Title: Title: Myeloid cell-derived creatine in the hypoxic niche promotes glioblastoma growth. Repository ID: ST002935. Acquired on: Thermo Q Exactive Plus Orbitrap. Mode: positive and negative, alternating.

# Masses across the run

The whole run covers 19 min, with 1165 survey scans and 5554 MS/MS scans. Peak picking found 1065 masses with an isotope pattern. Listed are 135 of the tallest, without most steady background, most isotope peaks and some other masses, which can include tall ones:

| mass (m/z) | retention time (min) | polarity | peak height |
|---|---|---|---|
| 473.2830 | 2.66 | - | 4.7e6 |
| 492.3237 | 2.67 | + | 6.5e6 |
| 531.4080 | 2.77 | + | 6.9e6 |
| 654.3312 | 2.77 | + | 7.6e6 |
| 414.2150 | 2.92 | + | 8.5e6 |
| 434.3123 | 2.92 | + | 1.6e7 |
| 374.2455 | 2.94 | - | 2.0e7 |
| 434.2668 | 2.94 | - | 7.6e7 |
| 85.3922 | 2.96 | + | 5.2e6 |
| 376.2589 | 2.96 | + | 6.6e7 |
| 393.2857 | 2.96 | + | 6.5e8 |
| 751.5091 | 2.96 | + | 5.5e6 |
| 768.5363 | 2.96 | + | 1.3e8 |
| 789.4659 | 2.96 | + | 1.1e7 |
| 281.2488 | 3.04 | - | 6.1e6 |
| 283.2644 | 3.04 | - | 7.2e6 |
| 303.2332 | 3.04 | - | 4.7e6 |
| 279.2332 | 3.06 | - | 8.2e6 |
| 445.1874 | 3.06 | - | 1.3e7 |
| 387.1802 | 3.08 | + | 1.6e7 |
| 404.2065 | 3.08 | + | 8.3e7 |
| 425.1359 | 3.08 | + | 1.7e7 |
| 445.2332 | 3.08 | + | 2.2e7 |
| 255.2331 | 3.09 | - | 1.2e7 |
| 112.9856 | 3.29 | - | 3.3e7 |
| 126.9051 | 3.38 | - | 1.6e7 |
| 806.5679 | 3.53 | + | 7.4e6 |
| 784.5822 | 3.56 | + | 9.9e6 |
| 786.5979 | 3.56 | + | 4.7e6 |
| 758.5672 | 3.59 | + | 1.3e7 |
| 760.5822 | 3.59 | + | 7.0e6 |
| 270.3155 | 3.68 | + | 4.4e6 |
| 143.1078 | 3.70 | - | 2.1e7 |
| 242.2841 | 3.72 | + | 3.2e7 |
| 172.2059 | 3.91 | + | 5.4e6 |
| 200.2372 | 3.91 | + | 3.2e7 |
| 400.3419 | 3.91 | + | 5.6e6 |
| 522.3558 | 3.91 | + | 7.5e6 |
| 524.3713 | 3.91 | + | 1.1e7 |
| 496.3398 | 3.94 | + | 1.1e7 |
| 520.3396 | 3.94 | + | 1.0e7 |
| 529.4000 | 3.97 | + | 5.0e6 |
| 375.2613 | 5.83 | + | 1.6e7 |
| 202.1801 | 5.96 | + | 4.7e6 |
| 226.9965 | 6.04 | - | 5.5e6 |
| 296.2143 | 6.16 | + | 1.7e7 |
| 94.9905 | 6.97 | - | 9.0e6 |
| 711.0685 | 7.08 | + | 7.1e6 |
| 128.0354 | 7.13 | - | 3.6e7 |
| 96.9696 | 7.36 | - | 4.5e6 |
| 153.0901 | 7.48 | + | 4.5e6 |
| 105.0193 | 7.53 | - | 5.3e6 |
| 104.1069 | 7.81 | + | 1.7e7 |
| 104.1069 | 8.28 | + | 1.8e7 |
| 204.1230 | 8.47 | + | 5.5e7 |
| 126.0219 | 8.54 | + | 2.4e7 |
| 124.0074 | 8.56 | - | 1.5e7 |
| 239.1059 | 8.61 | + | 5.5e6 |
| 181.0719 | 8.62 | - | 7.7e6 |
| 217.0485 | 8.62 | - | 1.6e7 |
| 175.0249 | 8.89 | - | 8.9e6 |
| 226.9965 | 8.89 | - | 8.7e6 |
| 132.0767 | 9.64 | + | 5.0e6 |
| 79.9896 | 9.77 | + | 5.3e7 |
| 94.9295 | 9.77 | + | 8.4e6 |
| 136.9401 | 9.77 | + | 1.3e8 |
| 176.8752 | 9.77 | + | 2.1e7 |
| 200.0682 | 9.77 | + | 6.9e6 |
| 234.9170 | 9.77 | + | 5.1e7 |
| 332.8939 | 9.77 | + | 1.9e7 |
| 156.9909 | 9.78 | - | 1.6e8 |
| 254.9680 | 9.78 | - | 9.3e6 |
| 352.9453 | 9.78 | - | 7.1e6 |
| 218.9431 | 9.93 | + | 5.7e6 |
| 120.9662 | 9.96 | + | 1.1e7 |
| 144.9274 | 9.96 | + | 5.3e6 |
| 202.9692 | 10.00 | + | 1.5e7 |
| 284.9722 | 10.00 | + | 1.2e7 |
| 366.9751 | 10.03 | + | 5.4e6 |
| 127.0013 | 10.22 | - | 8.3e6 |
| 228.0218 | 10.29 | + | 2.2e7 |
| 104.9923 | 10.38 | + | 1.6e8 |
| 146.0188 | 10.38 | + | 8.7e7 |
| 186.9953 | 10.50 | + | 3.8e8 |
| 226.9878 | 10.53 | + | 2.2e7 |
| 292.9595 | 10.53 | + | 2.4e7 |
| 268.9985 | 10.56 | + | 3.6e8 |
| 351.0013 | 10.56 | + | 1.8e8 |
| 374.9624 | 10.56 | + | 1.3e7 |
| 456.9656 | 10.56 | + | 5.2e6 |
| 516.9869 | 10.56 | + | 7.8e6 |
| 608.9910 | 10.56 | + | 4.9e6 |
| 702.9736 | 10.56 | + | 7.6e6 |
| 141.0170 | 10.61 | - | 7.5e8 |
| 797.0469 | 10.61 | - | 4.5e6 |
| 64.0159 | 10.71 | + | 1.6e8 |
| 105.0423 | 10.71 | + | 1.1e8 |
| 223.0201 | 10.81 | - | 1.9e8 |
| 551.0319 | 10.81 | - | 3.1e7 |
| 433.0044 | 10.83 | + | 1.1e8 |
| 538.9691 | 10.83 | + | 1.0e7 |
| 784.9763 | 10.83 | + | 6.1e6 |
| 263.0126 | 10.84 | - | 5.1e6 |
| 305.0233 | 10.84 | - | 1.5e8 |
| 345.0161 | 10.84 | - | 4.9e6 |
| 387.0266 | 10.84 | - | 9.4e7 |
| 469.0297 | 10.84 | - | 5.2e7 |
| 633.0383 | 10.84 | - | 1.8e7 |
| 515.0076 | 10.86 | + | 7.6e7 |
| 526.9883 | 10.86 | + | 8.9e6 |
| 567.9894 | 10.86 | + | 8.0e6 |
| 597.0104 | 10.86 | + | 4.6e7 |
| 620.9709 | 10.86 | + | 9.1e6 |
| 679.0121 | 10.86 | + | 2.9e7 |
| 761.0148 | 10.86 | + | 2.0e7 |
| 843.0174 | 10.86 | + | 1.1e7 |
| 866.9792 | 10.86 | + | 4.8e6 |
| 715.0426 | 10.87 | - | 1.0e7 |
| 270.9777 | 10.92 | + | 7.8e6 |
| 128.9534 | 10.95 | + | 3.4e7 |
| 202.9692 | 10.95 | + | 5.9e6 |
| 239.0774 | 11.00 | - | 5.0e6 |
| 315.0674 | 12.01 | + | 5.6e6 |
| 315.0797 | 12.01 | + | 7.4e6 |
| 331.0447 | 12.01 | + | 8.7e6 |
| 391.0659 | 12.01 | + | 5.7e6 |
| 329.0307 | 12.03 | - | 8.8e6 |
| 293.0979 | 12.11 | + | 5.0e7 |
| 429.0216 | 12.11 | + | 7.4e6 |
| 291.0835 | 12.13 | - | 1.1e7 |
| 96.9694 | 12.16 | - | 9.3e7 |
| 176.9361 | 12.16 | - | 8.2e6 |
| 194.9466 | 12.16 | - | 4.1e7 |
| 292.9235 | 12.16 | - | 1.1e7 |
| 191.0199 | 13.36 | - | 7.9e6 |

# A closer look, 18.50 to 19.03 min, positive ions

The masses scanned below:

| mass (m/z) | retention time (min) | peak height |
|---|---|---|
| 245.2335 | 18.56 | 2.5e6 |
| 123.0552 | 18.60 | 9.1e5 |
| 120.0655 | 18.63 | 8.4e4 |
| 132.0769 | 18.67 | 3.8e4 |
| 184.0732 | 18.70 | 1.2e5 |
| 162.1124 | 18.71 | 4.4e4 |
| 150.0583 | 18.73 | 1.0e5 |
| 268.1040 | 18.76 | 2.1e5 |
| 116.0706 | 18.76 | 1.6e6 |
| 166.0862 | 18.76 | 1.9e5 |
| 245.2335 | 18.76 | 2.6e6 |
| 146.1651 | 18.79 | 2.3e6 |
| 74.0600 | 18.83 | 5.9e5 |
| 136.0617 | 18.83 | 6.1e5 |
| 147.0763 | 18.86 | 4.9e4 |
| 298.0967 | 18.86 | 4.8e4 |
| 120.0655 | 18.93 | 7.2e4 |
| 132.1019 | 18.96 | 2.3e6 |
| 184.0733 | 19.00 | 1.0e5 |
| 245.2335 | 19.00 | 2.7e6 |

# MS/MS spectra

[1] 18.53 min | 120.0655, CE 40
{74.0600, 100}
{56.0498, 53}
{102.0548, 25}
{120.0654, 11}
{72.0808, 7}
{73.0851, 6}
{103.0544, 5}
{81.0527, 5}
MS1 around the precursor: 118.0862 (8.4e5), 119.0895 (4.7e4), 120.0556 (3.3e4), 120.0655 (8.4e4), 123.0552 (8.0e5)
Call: Likely formula C4H9NO3 ([M+H]+, ion C4H10NO3+). Likely class: Carboxylic acids and derivatives.
Peak assignments: 120.0654 precursor; 102.0548 C4H8NO2+ (loss of H2O); 74.0600 C3H8NO+ (loss of CH2O2); 56.0498 C3H6N+ (loss of CH2O2 + H2O)
Ranked candidates for C4H9NO3 [M+H]+: threonine, CC(O)C(N)C(=O)O: 0.16; none of these: 0.84

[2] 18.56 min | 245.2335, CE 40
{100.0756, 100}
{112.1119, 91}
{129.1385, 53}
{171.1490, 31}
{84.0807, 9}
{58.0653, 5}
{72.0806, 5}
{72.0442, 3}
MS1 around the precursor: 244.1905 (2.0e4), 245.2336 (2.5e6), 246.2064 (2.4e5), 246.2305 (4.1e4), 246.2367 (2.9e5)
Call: [M+H]+, C12H28N4O, CC(=O)NCCCNCCCCNCCCN, N1-acetylspermine [level 2]. Compound class: Organic acids and derivatives / Carboxylic acids and derivatives.
Peak assignments: 171.1490 C9H19N2O+ from *CCCCNCCCNC(C)=O; 129.1385 C7H17N2+ from *CCCCNCCCN; 112.1119 C7H14N+ (loss of C5H15N3O); 100.0756 C5H10NO+ from *CCCNC(C)=O; 84.0807 C5H10N+ (loss of C7H19N3O); 72.0442 C3H6NO+ (loss of C9H23N3); 58.0653 C3H8N+ (loss of C9H21N3O)

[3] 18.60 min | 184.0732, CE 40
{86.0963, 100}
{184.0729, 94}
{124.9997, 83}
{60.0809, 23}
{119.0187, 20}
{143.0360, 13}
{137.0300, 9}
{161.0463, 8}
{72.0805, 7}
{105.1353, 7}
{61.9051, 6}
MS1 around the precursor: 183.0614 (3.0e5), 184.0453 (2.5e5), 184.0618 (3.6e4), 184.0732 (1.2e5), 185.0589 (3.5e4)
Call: Composition C5H15NO4P+; not identified further.
Peak assignments: 184.0729 precursor; 124.9997 C2H6O4P+ (loss of C3H9N); 86.0963 C5H12N+ (loss of H3PO4); 72.0805 C4H10N+ (loss of CH5O4P); 60.0809 C3H10N+ (loss of C2H5O4P)

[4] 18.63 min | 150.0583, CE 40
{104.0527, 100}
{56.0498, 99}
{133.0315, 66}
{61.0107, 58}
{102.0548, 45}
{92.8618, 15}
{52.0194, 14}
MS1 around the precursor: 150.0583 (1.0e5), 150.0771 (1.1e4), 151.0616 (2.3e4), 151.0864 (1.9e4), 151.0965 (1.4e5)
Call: [M+H]+, C5H11NO2S, CSCCC(N)C(=O)O, Methionine [level 2]. Belongs to Organic acids and derivatives > Carboxylic acids and derivatives.
Peak assignments: 133.0315 C5H9O2S+ (loss of NH3); 104.0527 C4H10NS+ (loss of CH2O2); 102.0548 C4H8NO2+ (loss of CH4S); 61.0107 C2H5S+ (loss of C3H7NO2); 56.0498 C3H6N+ (loss of C2H6O2S)

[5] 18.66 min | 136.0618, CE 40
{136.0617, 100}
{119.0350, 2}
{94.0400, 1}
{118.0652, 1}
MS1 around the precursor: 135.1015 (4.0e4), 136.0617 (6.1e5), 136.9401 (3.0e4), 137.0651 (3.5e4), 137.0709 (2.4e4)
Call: Composition C5H6N5+; not identified further.
Peak assignments: 136.0617 precursor; 119.0350 C5H3N4+ (loss of NH3); 94.0400 C4H4N3+ (loss of CH2N2)

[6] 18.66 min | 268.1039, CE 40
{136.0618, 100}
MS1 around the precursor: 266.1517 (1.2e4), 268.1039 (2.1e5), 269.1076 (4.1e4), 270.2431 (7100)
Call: Composition C10H14N5O4+; not identified further.
Peak assignments: 136.0618 C5H6N5+ (loss of C5H8O4)
Ranked candidates for C10H13N5O4 [M+H]+: 2-(hydroxymethyl)-5-(2-imino-1H-purin-9-yl)oxolane-3,4-diol, N=c1nc2c(c[nH]1)ncn2C1OC(CO)C(O)C1O: 0.20; Adenosine, Nc1ncnc2c1ncn2C1OC(CO)C(O)C1O: 0.09; 2-(6-aminopurin-9-yl)oxane-3,4,5-triol, Nc1ncnc2c1ncn2C1OCC(O)C(O)C1O: 0.05; Nc1nncc2c1ncn2C1OC(CO)C(O)C1O: 0.05; none of these: 0.61

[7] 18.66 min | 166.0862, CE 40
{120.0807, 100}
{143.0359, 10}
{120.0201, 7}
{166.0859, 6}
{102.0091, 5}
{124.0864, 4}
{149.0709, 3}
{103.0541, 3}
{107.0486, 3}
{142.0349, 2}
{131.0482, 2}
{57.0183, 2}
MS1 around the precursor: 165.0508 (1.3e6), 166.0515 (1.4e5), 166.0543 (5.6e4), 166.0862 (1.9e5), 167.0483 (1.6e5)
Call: [M+H]+ of C9H11NO2: Phenylalanine, NC(Cc1ccccc1)C(=O)O. Likely class: Carboxylic acids and derivatives.
Peak assignments: 166.0859 precursor; 120.0807 C8H10N+ phenylalanine immonium
Ranked candidates for C9H11NO2 [M+H]+: Phenylalanine, NC(Cc1ccccc1)C(=O)O: 0.91; none of these: 0.09

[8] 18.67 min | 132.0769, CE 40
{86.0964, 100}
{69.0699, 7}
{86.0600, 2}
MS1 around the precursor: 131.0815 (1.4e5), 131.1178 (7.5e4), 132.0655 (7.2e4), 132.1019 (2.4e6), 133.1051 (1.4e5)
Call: Composition C4H10N3O2+; not identified further. A better scan would help confirm this. Some main peaks are unassigned, so the spectrum may be mixed. The spectrum may be mixed.

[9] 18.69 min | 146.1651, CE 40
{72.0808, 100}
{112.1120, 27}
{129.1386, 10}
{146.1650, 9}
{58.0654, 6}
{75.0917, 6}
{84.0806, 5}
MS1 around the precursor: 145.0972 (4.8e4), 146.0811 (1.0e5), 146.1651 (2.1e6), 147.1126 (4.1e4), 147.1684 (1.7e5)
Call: Neutral formula C7H19N3 ([M+H]+); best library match spermidine, SMILES C(N)CCNCCCCN. Compound class: Organonitrogen compounds.
Peak assignments: 146.1650 precursor; 129.1386 C7H17N2+ (loss of NH3); 75.0917 C3H11N2+ (loss of C4H9N); 72.0808 C4H10N+ from *CCCCN; 58.0654 C3H8N+ (loss of C4H12N2)

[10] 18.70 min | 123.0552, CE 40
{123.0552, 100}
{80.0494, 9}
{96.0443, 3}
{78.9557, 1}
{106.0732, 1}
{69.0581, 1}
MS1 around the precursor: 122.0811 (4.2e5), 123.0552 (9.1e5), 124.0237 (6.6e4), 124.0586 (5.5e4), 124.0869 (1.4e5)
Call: Likely formula C6H6N2O ([M+H]+, ion C6H7N2O+).
Peak assignments: 123.0552 precursor; 96.0443 C5H6NO+ (loss of HCN); 80.0494 C5H6N+ (loss of HNCO)

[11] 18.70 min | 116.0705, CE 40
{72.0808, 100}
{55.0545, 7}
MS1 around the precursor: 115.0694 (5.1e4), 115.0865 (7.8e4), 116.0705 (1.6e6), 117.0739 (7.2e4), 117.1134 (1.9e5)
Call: Composition C5H10NO2+; not identified further.
Peak assignments: 72.0808 C4H10N+ (loss of CO2); 55.0545 C4H7+ (loss of CH3NO2)

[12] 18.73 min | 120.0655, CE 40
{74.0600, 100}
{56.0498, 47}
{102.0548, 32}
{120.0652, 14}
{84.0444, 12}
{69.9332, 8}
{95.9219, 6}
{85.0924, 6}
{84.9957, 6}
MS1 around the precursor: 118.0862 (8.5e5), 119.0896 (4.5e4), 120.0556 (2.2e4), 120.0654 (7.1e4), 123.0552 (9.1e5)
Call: Likely formula C4H9NO3 ([M+H]+, ion C4H10NO3+). Likely class: Carboxylic acids and derivatives.
Peak assignments: 120.0652 precursor; 102.0548 C4H8NO2+ (loss of H2O); 84.0444 C4H6NO+ (loss of 2 H2O); 74.0600 C3H8NO+ (loss of CH2O2); 56.0498 C3H6N+ (loss of CH2O2 + H2O)
Ranked candidates for C4H9NO3 [M+H]+: threonine, CC(O)C(N)C(=O)O: 0.16; none of these: 0.84

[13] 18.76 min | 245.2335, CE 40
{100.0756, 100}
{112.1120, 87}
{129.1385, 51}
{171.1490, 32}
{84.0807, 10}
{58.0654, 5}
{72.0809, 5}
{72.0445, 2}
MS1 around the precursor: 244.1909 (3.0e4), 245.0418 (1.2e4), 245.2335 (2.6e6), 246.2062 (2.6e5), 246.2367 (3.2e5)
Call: Level 2: N1-acetylspermine | C12H28N4O | [M+H]+ | CC(=O)NCCCNCCCCNCCCN. (Organic acids and derivatives > Carboxylic acids and derivatives).
Peak assignments: 171.1490 C9H19N2O+ from *CCCCNCCCNC(C)=O; 129.1385 C7H17N2+ from *CCCCNCCCN; 112.1120 C7H14N+ (loss of C5H15N3O); 100.0756 C5H10NO+ from *CCCNC(C)=O; 84.0807 C5H10N+ (loss of C7H19N3O); 72.0445 C3H6NO+ (loss of C9H23N3); 58.0654 C3H8N+ (loss of C9H21N3O)

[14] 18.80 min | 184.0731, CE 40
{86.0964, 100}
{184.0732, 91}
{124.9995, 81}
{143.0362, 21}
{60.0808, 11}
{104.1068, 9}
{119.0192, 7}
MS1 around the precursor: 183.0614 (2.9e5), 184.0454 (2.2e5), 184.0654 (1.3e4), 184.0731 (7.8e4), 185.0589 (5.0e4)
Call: [M]+ of C5H15NO4P: Phosphocholine, C[N+](C)(C)CCOP(=O)([O-])O.
Peak assignments: 184.0732 precursor; 124.9995 C2H6O4P+ (loss of C3H9N); 104.1068 C5H14NO+ choline; 86.0964 C5H12N+ (loss of H3PO4); 60.0808 C3H10N+ protonated trimethylamine
Ranked candidates for C5H14NO4P [M]+: Phosphocholine, C[N+](C)(C)CCOP(=O)([O-])O: 0.95; none of these: 0.05

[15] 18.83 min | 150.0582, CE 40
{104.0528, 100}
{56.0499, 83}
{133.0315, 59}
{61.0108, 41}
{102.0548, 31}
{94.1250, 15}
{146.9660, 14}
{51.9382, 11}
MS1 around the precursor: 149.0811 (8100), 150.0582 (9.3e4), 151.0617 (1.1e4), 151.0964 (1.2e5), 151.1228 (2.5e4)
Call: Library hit: Methionine; C5H11NO2S; [M+H]+; CSCCC(N)C(=O)O. Class: Carboxylic acids and derivatives.
Peak assignments: 133.0315 C5H9O2S+ (loss of NH3); 104.0528 C4H10NS+ (loss of CH2O2); 102.0548 C4H8NO2+ (loss of CH4S); 61.0108 C2H5S+ (loss of C3H7NO2); 56.0499 C3H6N+ (loss of C2H6O2S)

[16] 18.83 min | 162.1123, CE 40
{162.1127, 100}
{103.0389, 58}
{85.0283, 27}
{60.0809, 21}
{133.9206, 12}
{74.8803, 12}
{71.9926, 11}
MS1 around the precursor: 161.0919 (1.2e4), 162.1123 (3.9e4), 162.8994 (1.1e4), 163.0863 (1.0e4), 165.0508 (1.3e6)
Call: Composition C7H16NO3+; not identified further.
Peak assignments: 162.1127 precursor; 103.0389 C4H7O3+ (loss of C3H9N); 85.0283 C4H5O2+; 60.0809 C3H10N+ (loss of C4H6O3)

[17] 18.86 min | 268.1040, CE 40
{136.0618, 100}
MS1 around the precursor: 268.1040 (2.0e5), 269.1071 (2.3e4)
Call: Composition C10H14N5O4+; not identified further.
Peak assignments: 136.0618 C5H6N5+ (loss of C5H8O4)
Ranked candidates for C10H13N5O4 [M+H]+: 2-(hydroxymethyl)-5-(2-imino-1H-purin-9-yl)oxolane-3,4-diol, N=c1nc2c(c[nH]1)ncn2C1OC(CO)C(O)C1O: 0.13; Adenosine, Nc1ncnc2c1ncn2C1OC(CO)C(O)C1O: 0.08; 2-(6-aminopurin-9-yl)oxane-3,4,5-triol, Nc1ncnc2c1ncn2C1OCC(O)C(O)C1O: 0.04; none of these: 0.75

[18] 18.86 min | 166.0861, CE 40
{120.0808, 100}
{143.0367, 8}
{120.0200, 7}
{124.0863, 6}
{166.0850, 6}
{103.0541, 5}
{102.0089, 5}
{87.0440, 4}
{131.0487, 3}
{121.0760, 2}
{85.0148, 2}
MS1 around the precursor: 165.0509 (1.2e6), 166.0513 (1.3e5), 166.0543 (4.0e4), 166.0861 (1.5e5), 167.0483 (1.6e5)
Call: [M+H]+ of C9H11NO2: Phenylalanine, NC(Cc1ccccc1)C(=O)O. Likely class: Carboxylic acids and derivatives.
Peak assignments: 166.0850 precursor; 120.0808 C8H10N+ phenylalanine immonium; 103.0541 C8H7+ (loss of CH5NO2)
Ranked candidates for C9H11NO2 [M+H]+: Phenylalanine, NC(Cc1ccccc1)C(=O)O: 0.92; none of these: 0.08

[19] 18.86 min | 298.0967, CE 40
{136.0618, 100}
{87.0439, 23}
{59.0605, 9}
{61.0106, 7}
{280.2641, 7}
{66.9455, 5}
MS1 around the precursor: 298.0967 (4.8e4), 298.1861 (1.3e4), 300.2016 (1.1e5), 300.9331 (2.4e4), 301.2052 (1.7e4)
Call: Likely 5'-methylthioadenosine, CSCC1OC(n2cnc3c(N)ncnc32)C(O)C1O or a close isomer (C11H15N5O3S, [M+H]+).
Peak assignments: 136.0618 C5H6N5+ (loss of C6H10O3S); 87.0439 C4H7O2+; 61.0106 C2H5S+; 59.0605 C2H7N2+
Ranked candidates for C11H15N5O3S [M+H]+: 5'-methylthioadenosine, CSCC1OC(n2cnc3c(N)ncnc32)C(O)C1O: 0.22; none of these: 0.78

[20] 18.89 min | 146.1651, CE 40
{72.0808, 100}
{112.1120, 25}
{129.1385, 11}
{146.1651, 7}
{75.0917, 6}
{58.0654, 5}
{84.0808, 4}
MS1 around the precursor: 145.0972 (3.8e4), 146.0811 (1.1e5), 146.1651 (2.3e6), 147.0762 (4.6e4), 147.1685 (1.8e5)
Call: [M+H]+, C7H19N3, NCCCNCCCCN, spermidine [level 2]. Belongs to Organonitrogen compounds.
Peak assignments: 146.1651 precursor; 129.1385 C7H17N2+ (loss of NH3); 75.0917 C3H11N2+ (loss of C4H9N); 72.0808 C4H10N+ from *CCCCN; 58.0654 C3H8N+ (loss of C4H12N2)

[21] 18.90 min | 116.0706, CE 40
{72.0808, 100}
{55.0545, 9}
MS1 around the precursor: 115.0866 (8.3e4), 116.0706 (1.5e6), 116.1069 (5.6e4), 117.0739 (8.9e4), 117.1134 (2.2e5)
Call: Composition C5H10NO2+; not identified further.
Peak assignments: 72.0808 C4H10N+ (loss of CO2); 55.0545 C4H7+ (loss of CH3NO2)

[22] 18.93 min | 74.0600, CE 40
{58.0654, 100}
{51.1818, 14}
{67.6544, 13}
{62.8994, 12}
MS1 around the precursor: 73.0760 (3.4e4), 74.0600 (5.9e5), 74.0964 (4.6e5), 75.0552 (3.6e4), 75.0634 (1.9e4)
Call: Composition C3H8NO+; not identified further.

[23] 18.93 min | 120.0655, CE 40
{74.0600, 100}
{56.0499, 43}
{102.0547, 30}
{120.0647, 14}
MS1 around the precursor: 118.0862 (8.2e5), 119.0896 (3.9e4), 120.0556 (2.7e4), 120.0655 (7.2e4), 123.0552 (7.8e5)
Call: Likely formula C4H9NO3 ([M+H]+, ion C4H10NO3+). Likely class: Carboxylic acids and derivatives.
Peak assignments: 120.0647 precursor; 102.0547 C4H8NO2+ (loss of H2O); 74.0600 C3H8NO+ (loss of CH2O2); 56.0499 C3H6N+ (loss of CH2O2 + H2O)
Ranked candidates for C4H9NO3 [M+H]+: threonine, CC(O)C(N)C(=O)O: 0.16; none of these: 0.84

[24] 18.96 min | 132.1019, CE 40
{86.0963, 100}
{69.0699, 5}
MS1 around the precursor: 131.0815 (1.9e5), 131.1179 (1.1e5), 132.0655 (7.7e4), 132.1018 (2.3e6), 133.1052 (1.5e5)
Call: Likely formula C6H13NO2 ([M+H]+, ion C6H14NO2+). Likely class: Carboxylic acids and derivatives.
Peak assignments: 86.0963 C5H12N+ (loss of CH2O2); 69.0699 C5H9+ (loss of CH5NO2)
Ranked candidates for C6H13NO2 [M+H]+: Leucine, CC(C)CC(N)C(=O)O: 0.27; Isoleucine, CCC(C)C(N)C(=O)O: 0.07; Norleucine, CCCCC(N)C(=O)O: 0.03; none of these: 0.63

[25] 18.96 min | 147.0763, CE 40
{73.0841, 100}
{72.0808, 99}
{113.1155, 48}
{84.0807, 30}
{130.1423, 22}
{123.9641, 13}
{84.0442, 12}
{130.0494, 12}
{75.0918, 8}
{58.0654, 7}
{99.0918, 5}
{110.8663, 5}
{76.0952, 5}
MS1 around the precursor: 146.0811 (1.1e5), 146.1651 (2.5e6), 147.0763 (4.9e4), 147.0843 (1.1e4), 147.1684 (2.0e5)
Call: Composition C5H11N2O3+; not identified further. Some main peaks are unassigned, so the spectrum may be mixed. The spectrum may be mixed.

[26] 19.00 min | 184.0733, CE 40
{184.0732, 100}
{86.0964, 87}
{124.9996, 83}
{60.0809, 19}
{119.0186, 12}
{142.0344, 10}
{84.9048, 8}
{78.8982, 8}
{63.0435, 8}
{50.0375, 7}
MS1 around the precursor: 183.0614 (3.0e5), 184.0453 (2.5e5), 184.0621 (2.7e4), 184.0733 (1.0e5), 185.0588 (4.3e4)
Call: Composition C5H15NO4P+; not identified further.
Peak assignments: 184.0732 precursor; 124.9996 C2H6O4P+ (loss of C3H9N); 86.0964 C5H12N+ (loss of H3PO4); 60.0809 C3H10N+ (loss of C2H5O4P)

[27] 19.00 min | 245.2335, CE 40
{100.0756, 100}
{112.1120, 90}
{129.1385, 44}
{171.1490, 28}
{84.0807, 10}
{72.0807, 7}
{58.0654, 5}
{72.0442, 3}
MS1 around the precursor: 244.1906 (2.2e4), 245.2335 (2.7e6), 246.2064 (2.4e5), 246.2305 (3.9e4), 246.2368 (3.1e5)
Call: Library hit: N1-acetylspermine; C12H28N4O; [M+H]+; CC(=O)NCCCNCCCCNCCCN. (Organic acids and derivatives > Carboxylic acids and derivatives).
Peak assignments: 171.1490 C9H19N2O+ from *CCCCNCCCNC(C)=O; 129.1385 C7H17N2+ from *CCCCNCCCN; 112.1120 C7H14N+ (loss of C5H15N3O); 100.0756 C5H10NO+ from *CCCNC(C)=O; 84.0807 C5H10N+ (loss of C7H19N3O); 72.0807 C4H10N+ (loss of C8H19N3O); 72.0442 C3H6NO+ (loss of C9H23N3); 58.0654 C3H8N+ (loss of C9H21N3O)

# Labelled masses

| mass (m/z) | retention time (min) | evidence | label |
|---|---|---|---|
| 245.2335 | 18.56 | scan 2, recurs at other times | putatively N1-acetylspermine, C12H28N4O [M+H]+ (perhaps background, or a peak's tail) |
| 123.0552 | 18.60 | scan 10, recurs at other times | probably C6H6N2O [M+H]+ (perhaps background, or a peak's tail) |
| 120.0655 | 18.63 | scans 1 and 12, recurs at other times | probably C4H9NO3 [M+H]+ (perhaps background, or a peak's tail) |
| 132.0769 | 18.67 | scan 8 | probably C4H10N3O2+ (the spectrum may be mixed) |
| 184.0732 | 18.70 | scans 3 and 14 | Phosphocholine, C5H15NO4P [M]+ |
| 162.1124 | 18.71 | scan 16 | C7H16NO3+ |
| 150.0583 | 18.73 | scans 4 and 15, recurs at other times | putatively Methionine, C5H11NO2S [M+H]+ (perhaps background, or a peak's tail) |
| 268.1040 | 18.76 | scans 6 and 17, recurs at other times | C10H14N5O4+ (perhaps background, or a peak's tail) |
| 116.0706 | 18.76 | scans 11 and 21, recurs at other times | C5H10NO2+ (perhaps background, or a peak's tail) |
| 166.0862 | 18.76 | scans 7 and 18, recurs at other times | Phenylalanine, C9H11NO2 [M+H]+ (perhaps background, or a peak's tail) |
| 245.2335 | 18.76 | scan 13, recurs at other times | putatively N1-acetylspermine, C12H28N4O [M+H]+ (perhaps background, or a peak's tail) |
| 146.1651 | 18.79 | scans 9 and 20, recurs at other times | putatively spermidine, C7H19N3 [M+H]+ (perhaps background, or a peak's tail) |
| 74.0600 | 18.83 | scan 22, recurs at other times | probably C3H8NO+ (perhaps background, or a peak's tail) |
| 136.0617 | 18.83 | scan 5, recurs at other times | C5H6N5+ (perhaps background, or a peak's tail) |
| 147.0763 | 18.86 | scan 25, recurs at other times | probably C5H11N2O3+ (the spectrum may be mixed) (perhaps background, or a peak's tail) |
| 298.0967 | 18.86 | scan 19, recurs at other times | likely 5'-methylthioadenosine or an isomer, C11H15N5O3S [M+H]+ (perhaps background, or a peak's tail) |
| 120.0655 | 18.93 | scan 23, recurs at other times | probably C4H9NO3 [M+H]+ (perhaps background, or a peak's tail) |
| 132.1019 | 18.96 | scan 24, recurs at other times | probably C6H13NO2 [M+H]+ (perhaps background, or a peak's tail) |
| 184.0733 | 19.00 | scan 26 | C5H15NO4P+ |
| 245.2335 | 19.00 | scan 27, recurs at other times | putatively N1-acetylspermine, C12H28N4O [M+H]+ (perhaps background, or a peak's tail) |